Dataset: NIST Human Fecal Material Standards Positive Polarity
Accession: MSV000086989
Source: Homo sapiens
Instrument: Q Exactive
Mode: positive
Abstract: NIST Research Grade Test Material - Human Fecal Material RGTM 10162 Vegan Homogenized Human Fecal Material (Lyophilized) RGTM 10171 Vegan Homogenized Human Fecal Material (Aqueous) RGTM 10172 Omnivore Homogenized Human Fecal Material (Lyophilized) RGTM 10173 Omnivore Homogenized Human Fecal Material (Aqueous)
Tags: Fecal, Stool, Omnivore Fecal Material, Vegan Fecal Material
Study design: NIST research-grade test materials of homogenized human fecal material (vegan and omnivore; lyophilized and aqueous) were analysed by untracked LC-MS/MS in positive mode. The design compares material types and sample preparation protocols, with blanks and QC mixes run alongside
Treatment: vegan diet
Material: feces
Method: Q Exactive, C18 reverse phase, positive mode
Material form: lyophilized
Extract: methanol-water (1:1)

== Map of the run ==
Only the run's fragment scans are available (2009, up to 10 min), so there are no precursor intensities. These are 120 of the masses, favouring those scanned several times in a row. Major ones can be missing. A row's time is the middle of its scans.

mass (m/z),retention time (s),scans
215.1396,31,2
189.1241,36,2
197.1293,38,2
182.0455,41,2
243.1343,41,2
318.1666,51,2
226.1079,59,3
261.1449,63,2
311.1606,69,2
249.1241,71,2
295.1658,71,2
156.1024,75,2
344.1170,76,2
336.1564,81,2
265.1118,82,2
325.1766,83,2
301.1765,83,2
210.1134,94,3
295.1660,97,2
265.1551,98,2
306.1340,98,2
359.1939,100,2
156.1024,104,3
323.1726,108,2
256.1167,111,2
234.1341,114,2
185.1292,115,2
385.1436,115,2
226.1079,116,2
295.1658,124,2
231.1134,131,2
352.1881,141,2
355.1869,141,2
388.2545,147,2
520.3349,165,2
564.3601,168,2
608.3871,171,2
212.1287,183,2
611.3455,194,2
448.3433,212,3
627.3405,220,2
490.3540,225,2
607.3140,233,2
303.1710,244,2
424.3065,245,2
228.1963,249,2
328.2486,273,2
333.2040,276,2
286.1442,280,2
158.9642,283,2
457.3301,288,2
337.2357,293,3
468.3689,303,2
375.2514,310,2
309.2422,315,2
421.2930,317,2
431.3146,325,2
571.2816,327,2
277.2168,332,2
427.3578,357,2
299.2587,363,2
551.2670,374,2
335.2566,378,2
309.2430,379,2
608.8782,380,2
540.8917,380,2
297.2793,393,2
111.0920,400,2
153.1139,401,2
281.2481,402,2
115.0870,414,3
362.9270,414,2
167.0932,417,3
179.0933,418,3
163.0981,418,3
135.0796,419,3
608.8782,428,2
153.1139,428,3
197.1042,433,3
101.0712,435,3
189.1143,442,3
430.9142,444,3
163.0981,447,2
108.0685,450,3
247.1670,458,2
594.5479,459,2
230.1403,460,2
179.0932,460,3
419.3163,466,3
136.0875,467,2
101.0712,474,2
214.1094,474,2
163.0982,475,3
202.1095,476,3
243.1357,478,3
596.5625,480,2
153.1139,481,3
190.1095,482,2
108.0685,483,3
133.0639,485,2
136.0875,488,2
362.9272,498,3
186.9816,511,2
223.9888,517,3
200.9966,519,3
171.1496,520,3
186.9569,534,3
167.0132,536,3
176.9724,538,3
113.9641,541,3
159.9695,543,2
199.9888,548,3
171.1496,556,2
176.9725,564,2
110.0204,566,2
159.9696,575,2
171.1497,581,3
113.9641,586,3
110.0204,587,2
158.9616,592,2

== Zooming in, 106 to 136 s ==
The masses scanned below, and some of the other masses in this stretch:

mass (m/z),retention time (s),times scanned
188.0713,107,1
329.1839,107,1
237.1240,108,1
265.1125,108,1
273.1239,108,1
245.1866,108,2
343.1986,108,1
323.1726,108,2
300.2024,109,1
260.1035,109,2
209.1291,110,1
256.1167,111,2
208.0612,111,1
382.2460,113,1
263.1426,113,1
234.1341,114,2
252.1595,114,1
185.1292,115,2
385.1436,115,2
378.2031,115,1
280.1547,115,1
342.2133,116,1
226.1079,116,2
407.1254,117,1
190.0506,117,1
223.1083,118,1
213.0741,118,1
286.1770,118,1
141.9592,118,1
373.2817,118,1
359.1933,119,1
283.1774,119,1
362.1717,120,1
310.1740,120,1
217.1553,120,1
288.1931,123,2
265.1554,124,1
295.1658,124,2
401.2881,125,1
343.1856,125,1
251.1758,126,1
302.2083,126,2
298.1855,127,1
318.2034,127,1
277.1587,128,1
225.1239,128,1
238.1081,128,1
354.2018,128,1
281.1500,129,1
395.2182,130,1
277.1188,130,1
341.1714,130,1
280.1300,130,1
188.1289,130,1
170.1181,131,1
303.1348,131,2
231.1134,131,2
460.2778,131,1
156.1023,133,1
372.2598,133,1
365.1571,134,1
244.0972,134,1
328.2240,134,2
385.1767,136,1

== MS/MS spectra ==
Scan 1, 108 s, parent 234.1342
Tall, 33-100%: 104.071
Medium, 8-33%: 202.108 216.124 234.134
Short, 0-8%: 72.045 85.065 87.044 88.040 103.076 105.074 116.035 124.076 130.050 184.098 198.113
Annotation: Tentatively Methyl pantothenate, COC(=O)CCNC(=O)C(O)C(C)(C)CO (C10H19NO5, [M+H]+). Confidence 0.65. Likely class: Carboxylic acids and derivatives.
Fragment ions: 234.134 C10H20NO5+ precursor; 216.124 C10H18NO4+ (loss of H2O); 202.108 C9H16NO4+ (loss of CH4O); 184.098 C9H14NO3+; 130.050 C5H8NO3+; 124.076 C7H10NO+; 104.071 C4H10NO2+; 88.040 C3H6NO2+; 85.065 C5H9O+; 72.045 C3H6NO+
Ranked candidates for C10H19NO5 [M+H]+: 65% Methyl pantothenate, COC(=O)CCNC(=O)C(O)C(C)(C)CO; 35% none of these

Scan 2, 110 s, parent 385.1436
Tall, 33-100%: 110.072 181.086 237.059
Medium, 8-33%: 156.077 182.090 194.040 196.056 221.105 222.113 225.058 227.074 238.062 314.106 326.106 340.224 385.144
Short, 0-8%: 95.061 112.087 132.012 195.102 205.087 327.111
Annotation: Ion C17H25N2O6S+, likely [M+H]+ of C17H24N2O6S; structure open. Confidence 0.72.
Fragment ions: 385.144 C17H25N2O6S+ precursor; 326.106 C15H20NO5S+ (loss of C2H5NO); 314.106 C14H20NO5S+ (loss of C3H5NO); 237.059 C12H13O3S+; 227.074 C11H15O3S+; 225.058 C11H13O3S+; 222.113 C12H16NO3+; 205.087 C12H13O3+; 195.102 C11H15O3+; 194.040 C10H10O2S+•; 181.086 C10H13O3+; 132.012 C4H6NO2S+; 95.061 C5H7N2+

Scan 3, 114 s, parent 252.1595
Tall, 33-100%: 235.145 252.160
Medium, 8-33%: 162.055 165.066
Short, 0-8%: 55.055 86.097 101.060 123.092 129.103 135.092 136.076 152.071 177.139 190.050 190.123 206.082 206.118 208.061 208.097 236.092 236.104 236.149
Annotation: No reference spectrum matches. Formula: undetermined. Small ions: 152.071 C8H10NO2+, 136.076 C8H10NO+, 101.060 C5H9O2+, 86.097 C5H12N+.

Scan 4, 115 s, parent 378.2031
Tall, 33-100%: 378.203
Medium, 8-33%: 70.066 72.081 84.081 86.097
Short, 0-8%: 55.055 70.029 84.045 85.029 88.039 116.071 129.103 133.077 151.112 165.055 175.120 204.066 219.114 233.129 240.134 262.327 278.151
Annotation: Best ion formula, uncertain: C19H28N3O5+. Confidence 0.55.
Fragment ions: 378.203 C19H28N3O5+ precursor; 278.151 C14H20N3O3+; 240.134 C11H18N3O3+; 233.129 C13H17N2O2+; 219.114 C12H15N2O2+; 204.066 C11H10NO3+; 165.055 C9H9O3+; 151.112 C10H15O+; 133.077 C8H9N2+; 129.103 C6H13N2O+; 116.071 C5H10NO2+; 88.039 C3H6NO2+; 86.097 C5H12N+; 85.029 C4H5O2+; 84.081 C5H10N+; 84.045 C4H6NO+; 72.081 C4H10N+; 70.066 C4H8N+; 70.029 C3H4NO+; 55.055 C4H7+

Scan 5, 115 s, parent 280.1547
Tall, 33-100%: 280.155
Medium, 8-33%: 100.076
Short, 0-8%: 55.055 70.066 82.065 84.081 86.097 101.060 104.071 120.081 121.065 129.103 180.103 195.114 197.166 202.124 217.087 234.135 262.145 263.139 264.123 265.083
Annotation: Best ion formula, uncertain: C15H22NO4+. This spectrum alone may not be enough to confirm it. Confidence 0.52.
Fragment ions: 280.155 C15H22NO4+ precursor; 264.123 C14H18NO4+ (loss of CH4); 262.145 C15H20NO3+ (loss of H2O); 217.087 C13H13O3+; 202.124 C13H16NO+ (loss of C2H6O3); 180.103 C10H14NO2+; 121.065 C8H9O+; 120.081 C8H10N+; 104.071 C4H10NO2+; 101.060 C5H9O2+; 100.076 C5H10NO+; 86.097 C5H12N+; 84.081 C5H10N+; 82.065 C5H8N+; 70.066 C4H8N+; 55.055 C4H7+

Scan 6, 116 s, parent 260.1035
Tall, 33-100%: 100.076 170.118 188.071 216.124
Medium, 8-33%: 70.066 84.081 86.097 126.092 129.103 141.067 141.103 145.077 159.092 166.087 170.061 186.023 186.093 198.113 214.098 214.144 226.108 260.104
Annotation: Best ion formula, uncertain: C13H14N3O3+. This ion alone may not settle the call. Confidence 0.69.
Fragment ions: 260.104 C13H14N3O3+ precursor; 214.098 C12H12N3O+ (loss of CH2O2); 188.071 C11H10NO2+ (loss of C2H4N2O); 186.093 C12H12NO+ (loss of CH2N2O2); 170.061 C11H8NO+ (loss of C2H6N2O2); 166.087 C9H12NO2+ (loss of C4H2N2O); 159.092 C10H11N2+; 145.077 C9H9N2+; 141.067 C6H9N2O2+; 100.076 C5H10NO+; 84.081 C5H10N+; 70.066 C4H8N+

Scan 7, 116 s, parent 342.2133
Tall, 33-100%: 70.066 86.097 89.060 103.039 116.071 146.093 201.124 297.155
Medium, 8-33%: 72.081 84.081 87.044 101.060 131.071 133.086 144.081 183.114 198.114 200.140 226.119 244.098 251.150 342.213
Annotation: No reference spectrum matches. Tentative formulas, best first: C14H32NO8+, score 0.34; C15H28N5O4+, score 0.21. Neutral losses: C2H7N to 297.155, C3H9NO2 to 251.150. Small ions: 146.093 C5H12N3O2+, 133.086 C6H13O3+, 131.071 C6H11O3+, 116.071 C5H10NO2+, 103.039 C4H7O3+, 101.060 C5H9O2+, 89.060 C4H9O2+, 87.044 C4H7O2+, 86.097 C5H12N+, 84.081 C5H10N+, 72.081 C4H10N+, 70.066 C4H8N+.

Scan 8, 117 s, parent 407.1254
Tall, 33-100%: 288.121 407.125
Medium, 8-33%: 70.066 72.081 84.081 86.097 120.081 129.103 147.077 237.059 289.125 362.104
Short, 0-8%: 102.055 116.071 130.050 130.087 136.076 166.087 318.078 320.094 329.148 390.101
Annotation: Comes out with scan 2, and the two masses fit one molecule, C17H24N2O6S, as [M+H]+ there and [M+Na]+ here. The ion is then C17H24N2NaO6S+.
Fragment ions: 407.125 C17H24N2NaO6S+ precursor; 362.104 C16H21NNaO5S+ (loss of CH3NO); 329.148 C16H22N2NaO4+ (loss of CH2O2S); 320.094 C14H19NNaO4S+ (loss of C3H5NO2); 318.078 C14H17NNaO4S+ (loss of C3H7NO2); 288.121 C14H19NNaO4+; 237.059 C12H13O3S+; 166.087 C9H12NO2+; 147.077 C5H11N2O3+; 136.076 C8H10NO+; 130.087 C6H12NO2+; 130.050 C5H8NO3+; 129.103 C6H13N2O+; 120.081 C8H10N+; 116.071 C5H10NO2+; 102.055 C4H8NO2+; 86.097 C5H12N+; 84.081 C5H10N+; 72.081 C4H10N+; 70.066 C4H8N+

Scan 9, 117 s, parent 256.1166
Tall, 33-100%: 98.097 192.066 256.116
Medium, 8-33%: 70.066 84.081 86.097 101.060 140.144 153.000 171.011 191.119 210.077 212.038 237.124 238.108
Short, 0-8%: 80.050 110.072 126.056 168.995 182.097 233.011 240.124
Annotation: Appears at about the same time as scan 1, and the two masses fit one molecule, C10H19NO5, as [M+H]+ there and [M+Na]+ here. So this ion is probably C10H19NNaO5+.
Fragment ions: 256.116 C10H19NNaO5+ precursor; 126.056 C6H8NO2+; 101.060 C5H9O2+; 98.097 C6H12N+; 86.097 C5H12N+; 84.081 C5H10N+; 80.050 C5H6N+; 70.066 C4H8N+

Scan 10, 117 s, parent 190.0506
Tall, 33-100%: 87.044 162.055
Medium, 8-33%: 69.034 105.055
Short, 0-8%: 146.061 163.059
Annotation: Composition C10H8NO3+; not identified further.

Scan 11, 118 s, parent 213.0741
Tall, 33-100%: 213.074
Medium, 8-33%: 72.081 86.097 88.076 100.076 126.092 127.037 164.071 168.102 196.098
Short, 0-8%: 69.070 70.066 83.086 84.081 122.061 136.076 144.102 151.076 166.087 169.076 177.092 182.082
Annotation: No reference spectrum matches. Formula: undetermined. Small ions: 136.076 C8H10NO+, 122.061 C7H8NO+, 83.086 C6H11+, 70.066 C4H8N+, 69.070 C5H9+.

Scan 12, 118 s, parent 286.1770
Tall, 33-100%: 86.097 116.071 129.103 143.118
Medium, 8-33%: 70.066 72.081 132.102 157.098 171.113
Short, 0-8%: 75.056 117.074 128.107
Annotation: [M+H]+ of C13H23N3O4; a weak lead is Gly-Ile-Pro, CCC(C)C(NC(=O)CN)C(=O)N1CCCC1C(=O)O or something close to it. Confidence 0.51. Likely class: Carboxylic acids and derivatives.
Fragment ions: 171.113 C8H15N2O2+; 157.098 C7H13N2O2+; 143.118 C7H15N2O+; 132.102 C6H14NO2+; 129.103 C6H13N2O+; 128.107 C7H14NO+; 116.071 C5H10NO2+; 86.097 C5H12N+; 72.081 C4H10N+; 70.066 C4H8N+

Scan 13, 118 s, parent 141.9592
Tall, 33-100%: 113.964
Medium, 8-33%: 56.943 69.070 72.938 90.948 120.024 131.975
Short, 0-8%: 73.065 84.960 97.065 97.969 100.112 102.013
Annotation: Reads as inorganic or metal-containing ion. Confidence 0.80.

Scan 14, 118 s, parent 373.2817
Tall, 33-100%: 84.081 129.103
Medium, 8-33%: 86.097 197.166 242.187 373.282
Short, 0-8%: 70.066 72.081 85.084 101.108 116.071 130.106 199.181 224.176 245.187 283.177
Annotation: [M+H]+ of C18H36N4O4; a weak lead is Leu-Lys-Leu, CC(C)CC(N)C(=O)NC(CCCCN)C(=O)NC(CC(C)C)C(=O)O or something close to it. Confidence 0.52. Likely class: Polypeptides.
Fragment ions: 373.282 C18H37N4O4+ precursor; 245.187 C12H25N2O3+; 242.187 C12H24N3O2+; 224.176 C12H22N3O+; 199.181 C11H23N2O+; 197.166 C11H21N2O+; 129.103 C6H13N2O+; 101.108 C5H13N2+; 86.097 C5H12N+; 84.081 C5H10N+

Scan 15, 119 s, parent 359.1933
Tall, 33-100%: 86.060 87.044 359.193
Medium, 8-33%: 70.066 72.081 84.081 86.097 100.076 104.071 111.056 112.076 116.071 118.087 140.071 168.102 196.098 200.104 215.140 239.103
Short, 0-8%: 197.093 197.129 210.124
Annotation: Ion C15H27N4O6+, likely [M+H]+ of C15H26N4O6; structure open. A better scan would help confirm this. Confidence 0.88.
Fragment ions: 359.193 C15H27N4O6+ precursor; 239.103 C11H15N2O4+; 215.140 C10H19N2O3+; 210.124 C10H16N3O2+; 200.104 C8H14N3O3+; 197.129 C10H17N2O2+; 197.093 C9H13N2O3+; 196.098 C10H14NO3+; 168.102 C9H14NO2+; 140.071 C7H10NO2+; 118.087 C5H12NO2+; 116.071 C5H10NO2+; 112.076 C6H10NO+; 111.056 C5H7N2O+; 104.071 C4H10NO2+; 100.076 C5H10NO+; 87.044 C4H7O2+; 86.097 C5H12N+; 86.060 C4H8NO+; 84.081 C5H10N+; 72.081 C4H10N+; 70.066 C4H8N+

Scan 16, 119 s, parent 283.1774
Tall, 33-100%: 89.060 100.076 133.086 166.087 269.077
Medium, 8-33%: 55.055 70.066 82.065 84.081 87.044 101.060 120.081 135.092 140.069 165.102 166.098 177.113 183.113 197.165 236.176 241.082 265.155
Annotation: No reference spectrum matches. Tentative formulas, best first: C13H23N4O3+, score 0.84. If right, neutral C13H22N4O3, [M+H]+. Under C13H23N4O3+: fragment formulas: 197.165 C11H21N2O+, 183.113 C9H15N2O2+, 166.098 C8H12N3O+, 166.087 C9H12NO2+, 165.102 C9H13N2O+, 135.092 C8H11N2+, 120.081 C8H10N+, 101.060 C5H9O2+, 100.076 C5H10NO+, 87.044 C4H7O2+, 84.081 C5H10N+, 82.065 C5H8N+, 70.066 C4H8N+, 55.055 C4H7+.

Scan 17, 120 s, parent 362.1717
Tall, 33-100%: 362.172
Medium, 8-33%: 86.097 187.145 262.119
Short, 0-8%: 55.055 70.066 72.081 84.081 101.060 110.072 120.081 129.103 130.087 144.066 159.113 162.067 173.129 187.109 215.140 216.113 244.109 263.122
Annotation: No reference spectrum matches. Tentative formulas, best first: C18H24N3O5+, score 0.77. If right, neutral C18H23N3O5, [M+H]+. Under C18H24N3O5+: peaks explained: 262.119 C13H16N3O3+, 244.109 C13H14N3O2+, 216.113 C12H14N3O+, 215.140 C10H19N2O3+, 187.145 C9H19N2O2+, 187.109 C8H15N2O3+, 173.129 C8H17N2O2+, 162.067 C8H8N3O+, 159.113 C7H15N2O2+, 144.066 C6H10NO3+, 130.087 C6H12NO2+, 129.103 C6H13N2O+, 120.081 C8H10N+, 110.072 C5H8N3+, 101.060 C5H9O2+, 86.097 C5H12N+, 84.081 C5H10N+, 72.081 C4H10N+, 70.066 C4H8N+, 55.055 C4H7+. Neutral losses: C6H10O4 to 216.113.

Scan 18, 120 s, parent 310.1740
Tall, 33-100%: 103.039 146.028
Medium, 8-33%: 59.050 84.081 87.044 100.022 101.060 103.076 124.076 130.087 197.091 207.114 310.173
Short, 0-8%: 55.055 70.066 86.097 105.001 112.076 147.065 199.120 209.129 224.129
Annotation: Ion C13H25N3NaO4+, likely [M+Na]+ of C13H25N3O4; structure open. A better scan would help confirm this. Confidence 0.70.
Fragment ions: 310.173 C13H25N3NaO4+ precursor; 224.129 C12H18NO3+; 209.129 C11H17N2O2+; 207.114 C11H15N2O2+; 197.091 C7H14N2NaO3+; 147.065 C6H11O4+; 130.087 C6H12NO2+; 124.076 C7H10NO+; 112.076 C6H10NO+; 103.076 C5H11O2+; 103.039 C4H7O3+; 101.060 C5H9O2+; 87.044 C4H7O2+; 86.097 C5H12N+; 84.081 C5H10N+; 70.066 C4H8N+; 59.050 C3H7O+; 55.055 C4H7+

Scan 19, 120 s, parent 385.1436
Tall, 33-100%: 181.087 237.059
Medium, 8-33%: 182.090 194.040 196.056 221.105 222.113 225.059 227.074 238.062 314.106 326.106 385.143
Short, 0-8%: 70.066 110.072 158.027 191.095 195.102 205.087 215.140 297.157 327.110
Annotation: Ion C17H25N2O6S+, likely [M+H]+ of C17H24N2O6S; structure open. Confidence 0.72.
Fragment ions: 385.143 C17H25N2O6S+ precursor; 326.106 C15H20NO5S+ (loss of C2H5NO); 314.106 C14H20NO5S+ (loss of C3H5NO); 237.059 C12H13O3S+; 227.074 C11H15O3S+; 225.059 C11H13O3S+; 222.113 C12H16NO3+; 215.140 C10H19N2O3+; 205.087 C12H13O3+; 195.102 C11H15O3+; 194.040 C10H10O2S+•; 181.087 C10H13O3+; 158.027 C6H8NO2S+; 70.066 C4H8N+

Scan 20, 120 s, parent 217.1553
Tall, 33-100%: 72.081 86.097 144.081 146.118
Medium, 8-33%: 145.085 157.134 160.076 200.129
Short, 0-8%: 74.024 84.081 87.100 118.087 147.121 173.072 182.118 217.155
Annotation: Ion C10H21N2O3+, likely [M+H]+ of C10H20N2O3; structure open. Confidence 0.97. Likely class: Carboxylic acids and derivatives.
Fragment ions: 217.155 C10H21N2O3+ precursor; 200.129 C10H18NO3+ (loss of NH3); 182.118 C10H16NO2+ (loss of H2O + NH3); 157.134 C8H17N2O+ (loss of C2H4O2); 146.118 C7H16NO2+ (loss of C3H5NO); 86.097 C5H12N+; 84.081 C5H10N+; 74.024 C2H4NO2+; 72.081 C4H10N+
Ranked candidates for C10H20N2O3 [M+H]+: 17% Valylvaline, CC(C)C(N)C(=O)NC(C(=O)O)C(C)C; 83% none of these

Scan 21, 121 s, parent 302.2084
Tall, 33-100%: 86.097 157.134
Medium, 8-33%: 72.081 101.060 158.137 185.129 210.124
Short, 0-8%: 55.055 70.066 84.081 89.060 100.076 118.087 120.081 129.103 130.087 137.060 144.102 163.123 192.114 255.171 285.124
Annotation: [M+H]+ of C14H27N3O4; a weak lead is Ala-Ile-Val, CCC(C)C(NC(=O)C(C)N)C(=O)NC(C(=O)O)C(C)C or something close to it. Confidence 0.55.
Fragment ions: 255.171 C13H23N2O3+ (loss of CH5NO); 185.129 C9H17N2O2+; 157.134 C8H17N2O+; 144.102 C7H14NO2+; 130.087 C6H12NO2+; 129.103 C6H13N2O+; 120.081 C8H10N+; 118.087 C5H12NO2+; 101.060 C5H9O2+; 100.076 C5H10NO+; 86.097 C5H12N+; 84.081 C5H10N+; 72.081 C4H10N+; 70.066 C4H8N+; 55.055 C4H7+

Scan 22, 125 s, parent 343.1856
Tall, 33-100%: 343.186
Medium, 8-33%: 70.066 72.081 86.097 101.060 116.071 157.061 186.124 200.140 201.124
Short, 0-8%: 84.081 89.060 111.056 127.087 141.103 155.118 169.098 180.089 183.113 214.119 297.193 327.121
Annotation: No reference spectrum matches. Formula: undetermined. Small ions: 169.098 C8H13N2O2+, 157.061 C6H9N2O3+, 155.118 C8H15N2O+, 141.103 C7H13N2O+, 127.087 C6H11N2O+, 116.071 C5H10NO2+, 111.056 C5H7N2O+, 101.060 C5H9O2+, 89.060 C4H9O2+, 86.097 C5H12N+, 84.081 C5H10N+, 72.081 C4H10N+, 70.066 C4H8N+.

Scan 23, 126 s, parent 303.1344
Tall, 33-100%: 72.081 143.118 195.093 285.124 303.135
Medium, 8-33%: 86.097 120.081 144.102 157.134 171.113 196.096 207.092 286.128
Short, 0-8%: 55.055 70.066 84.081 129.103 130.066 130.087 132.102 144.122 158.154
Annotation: Ion C16H19N2O4+, likely [M+H]+ of C16H18N2O4; structure open. A better scan would help confirm this. Confidence 0.79.
Fragment ions: 303.135 C16H19N2O4+ precursor; 285.124 C16H17N2O3+ (loss of H2O); 207.092 C14H11N2+; 195.093 C13H11N2+; 171.113 C8H15N2O2+; 144.102 C7H14NO2+; 132.102 C6H14NO2+; 130.087 C6H12NO2+; 129.103 C6H13N2O+; 120.081 C8H10N+; 86.097 C5H12N+; 84.081 C5H10N+; 72.081 C4H10N+; 70.066 C4H8N+; 55.055 C4H7+
Ranked candidates for C16H18N2O4 [M+H]+: 42% Aspergillspin B, OCC(O)C(O)CC(O)c1nccc2c1[nH]c1ccccc12; 58% none of these

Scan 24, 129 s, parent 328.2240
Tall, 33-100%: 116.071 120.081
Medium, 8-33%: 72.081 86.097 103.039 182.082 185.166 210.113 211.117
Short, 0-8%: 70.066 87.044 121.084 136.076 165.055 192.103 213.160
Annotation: Ion C16H30N3O4+, likely [M+H]+ of C16H29N3O4; structure open. Confidence 0.96. Likely class: Carboxylic acids and derivatives.
Fragment ions: 213.160 C11H21N2O2+; 210.113 C11H16NO3+; 185.166 C10H21N2O+; 182.082 C9H12NO3+; 165.055 C9H9O3+; 136.076 C8H10NO+; 120.081 C8H10N+; 116.071 C5H10NO2+; 103.039 C4H7O3+; 87.044 C4H7O2+; 86.097 C5H12N+; 72.081 C4H10N+; 70.066 C4H8N+
Ranked candidates for C16H29N3O4 [M+H]+: 15% Val-Ile-Pro, CCC(C)C(NC(=O)C(N)C(C)C)C(=O)N1CCCC1C(=O)O; 14% Val-Leu-Pro, CC(C)CC(NC(=O)C(N)C(C)C)C(=O)N1CCCC1C(=O)O; 8% Leu-Val-Pro, CC(C)CC(N)C(=O)NC(C(=O)N1CCCC1C(=O)O)C(C)C; 5% Ile-Val-Pro, CCC(C)C(N)C(=O)NC(C(=O)N1CCCC1C(=O)O)C(C)C; 58% none of these

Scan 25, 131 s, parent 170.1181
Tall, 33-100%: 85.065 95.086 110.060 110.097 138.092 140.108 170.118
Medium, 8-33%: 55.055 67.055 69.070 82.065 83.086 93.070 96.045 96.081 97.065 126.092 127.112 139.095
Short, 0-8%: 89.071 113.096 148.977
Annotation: Ion C9H16NO2+, likely [M+H]+ of C9H15NO2; structure open. Confidence 0.83.
Fragment ions: 170.118 C9H16NO2+ precursor; 140.108 C8H14NO+ (loss of CH2O); 138.092 C8H12NO+ (loss of CH4O); 127.112 C8H15O+ (loss of HNCO); 126.092 C7H12NO+ (loss of C2H4O); 113.096 C7H13O+ (loss of C2H3NO); 110.097 C7H12N+ (loss of C2H4O2); 110.060 C6H8NO+ (loss of C3H8O); 97.065 C6H9O+ (loss of C3H7NO); 96.081 C6H10N+ (loss of C3H6O2); 96.045 C5H6NO+ (loss of C4H10O); 95.086 C7H11+ (loss of C2H5NO2); 93.070 C7H9+ (loss of C2H7NO2); 85.065 C5H9O+ (loss of C4H7NO); 83.086 C6H11+ (loss of C3H5NO2); 82.065 C5H8N+ (loss of C4H8O2); 69.070 C5H9+; 67.055 C5H7+; 55.055 C4H7+

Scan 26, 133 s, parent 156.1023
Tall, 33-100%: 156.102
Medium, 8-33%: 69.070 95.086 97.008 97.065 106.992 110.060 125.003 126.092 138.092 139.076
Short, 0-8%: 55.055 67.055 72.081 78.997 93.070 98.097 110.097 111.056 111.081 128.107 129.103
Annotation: Ion C8H14NO2+, likely [M+H]+ of C8H13NO2; structure open. Confidence 0.79.
Fragment ions: 156.102 C8H14NO2+ precursor; 139.076 C8H11O2+ (loss of NH3); 138.092 C8H12NO+ (loss of H2O); 128.107 C7H14NO+ (loss of CO); 126.092 C7H12NO+ (loss of CH2O); 111.081 C7H11O+ (loss of CH3NO); 110.097 C7H12N+ (loss of CH2O2); 110.060 C6H8NO+ (loss of C2H6O); 98.097 C6H12N+ (loss of C2H2O2); 97.065 C6H9O+ (loss of C2H5NO); 95.086 C7H11+ (loss of CH3NO2); 93.070 C7H9+ (loss of CH5NO2); 72.081 C4H10N+ (loss of C4H4O2); 69.070 C5H9+ (loss of C3H5NO2); 67.055 C5H7+ (loss of C3H7NO2); 55.055 C4H7+

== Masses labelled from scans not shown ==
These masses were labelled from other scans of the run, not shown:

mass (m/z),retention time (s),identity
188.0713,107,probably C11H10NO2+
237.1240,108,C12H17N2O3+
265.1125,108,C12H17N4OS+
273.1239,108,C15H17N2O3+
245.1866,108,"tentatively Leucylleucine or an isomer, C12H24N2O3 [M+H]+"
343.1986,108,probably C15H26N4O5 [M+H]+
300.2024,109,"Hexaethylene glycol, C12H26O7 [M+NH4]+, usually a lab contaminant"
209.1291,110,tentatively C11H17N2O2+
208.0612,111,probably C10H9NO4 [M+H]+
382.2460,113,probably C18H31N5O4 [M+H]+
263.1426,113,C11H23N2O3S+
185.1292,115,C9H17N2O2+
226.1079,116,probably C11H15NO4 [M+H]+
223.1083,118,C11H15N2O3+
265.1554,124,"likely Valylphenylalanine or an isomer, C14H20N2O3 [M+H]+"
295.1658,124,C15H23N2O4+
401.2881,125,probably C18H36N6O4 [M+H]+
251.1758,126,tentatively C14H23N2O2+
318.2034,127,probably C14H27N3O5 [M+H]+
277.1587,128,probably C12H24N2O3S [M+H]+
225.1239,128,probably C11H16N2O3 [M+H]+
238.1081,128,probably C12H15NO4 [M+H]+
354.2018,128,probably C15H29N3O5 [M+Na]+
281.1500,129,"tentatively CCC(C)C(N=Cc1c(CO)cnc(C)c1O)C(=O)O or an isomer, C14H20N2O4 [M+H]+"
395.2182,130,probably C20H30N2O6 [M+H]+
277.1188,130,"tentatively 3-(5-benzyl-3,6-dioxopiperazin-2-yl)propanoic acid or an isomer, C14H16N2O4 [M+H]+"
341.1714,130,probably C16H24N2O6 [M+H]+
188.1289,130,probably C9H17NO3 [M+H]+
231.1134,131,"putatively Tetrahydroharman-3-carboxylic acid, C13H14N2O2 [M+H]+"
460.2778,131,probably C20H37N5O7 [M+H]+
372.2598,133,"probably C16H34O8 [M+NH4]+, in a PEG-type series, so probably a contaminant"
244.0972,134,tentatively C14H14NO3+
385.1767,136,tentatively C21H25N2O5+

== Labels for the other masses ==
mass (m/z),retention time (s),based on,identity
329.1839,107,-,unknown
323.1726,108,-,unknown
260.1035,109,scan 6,tentatively C13H14N3O3+
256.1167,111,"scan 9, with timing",probably [M+Na]+ of the molecule that gives 234.1341 (tentatively Methyl pantothenate)
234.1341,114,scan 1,"tentatively Methyl pantothenate, C10H19NO5 [M+H]+"
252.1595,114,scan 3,unknown
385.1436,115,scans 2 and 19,probably C17H24N2O6S [M+H]+
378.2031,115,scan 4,tentatively C19H28N3O5+
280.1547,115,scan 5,tentatively C15H22NO4+
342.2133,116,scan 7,unknown
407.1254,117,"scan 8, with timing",probably [M+Na]+ of the molecule that gives 385.1436 (C17H24N2O6S)
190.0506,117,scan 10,probably C10H8NO3+
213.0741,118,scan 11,unknown
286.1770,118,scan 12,"tentatively Gly-Ile-Pro or an isomer, C13H23N3O4 [M+H]+"
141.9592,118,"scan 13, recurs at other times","probably an inorganic or metal-containing ion (perhaps background, or a peak's tail)"
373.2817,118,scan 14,"tentatively Leu-Lys-Leu or an isomer, C18H36N4O4 [M+H]+"
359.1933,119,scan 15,probably C15H26N4O6 [M+H]+
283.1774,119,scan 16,unknown
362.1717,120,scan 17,unknown
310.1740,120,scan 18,probably C13H25N3O4 [M+Na]+
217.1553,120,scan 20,probably C10H20N2O3 [M+H]+
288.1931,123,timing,probably [M+H]+ of the molecule that gives 310.1740 (C13H25N3O4)
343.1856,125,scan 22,unknown
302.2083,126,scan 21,"tentatively Ala-Ile-Val or an isomer, C14H27N3O4 [M+H]+"
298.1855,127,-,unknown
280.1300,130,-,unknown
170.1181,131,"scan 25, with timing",probably [M+H-H2O]+ of the molecule that gives 188.1289 (C9H17NO3)
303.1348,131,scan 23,probably C16H18N2O4 [M+H]+
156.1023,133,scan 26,probably C8H13NO2 [M+H]+
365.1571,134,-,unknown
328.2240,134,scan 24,probably C16H29N3O4 [M+H]+

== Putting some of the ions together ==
- At 114 s, 2 masses probably come from one molecule, tentatively Methyl pantothenate (C10H19NO5): 234.1341 [M+H]+ and 256.1167 [M+Na]+.
- At 115 s, 2 masses probably come from one molecule, C17H24N2O6S: 385.1436 [M+H]+ and 407.1254 [M+Na]+.
- At 120 s, 2 masses probably come from one molecule, C13H25N3O4: 310.1740 [M+Na]+ and 288.1931 [M+H]+.
- At 130 s, 2 masses probably come from one molecule, C9H17NO3: 188.1289 [M+H]+ and 170.1181 [M+H-H2O]+.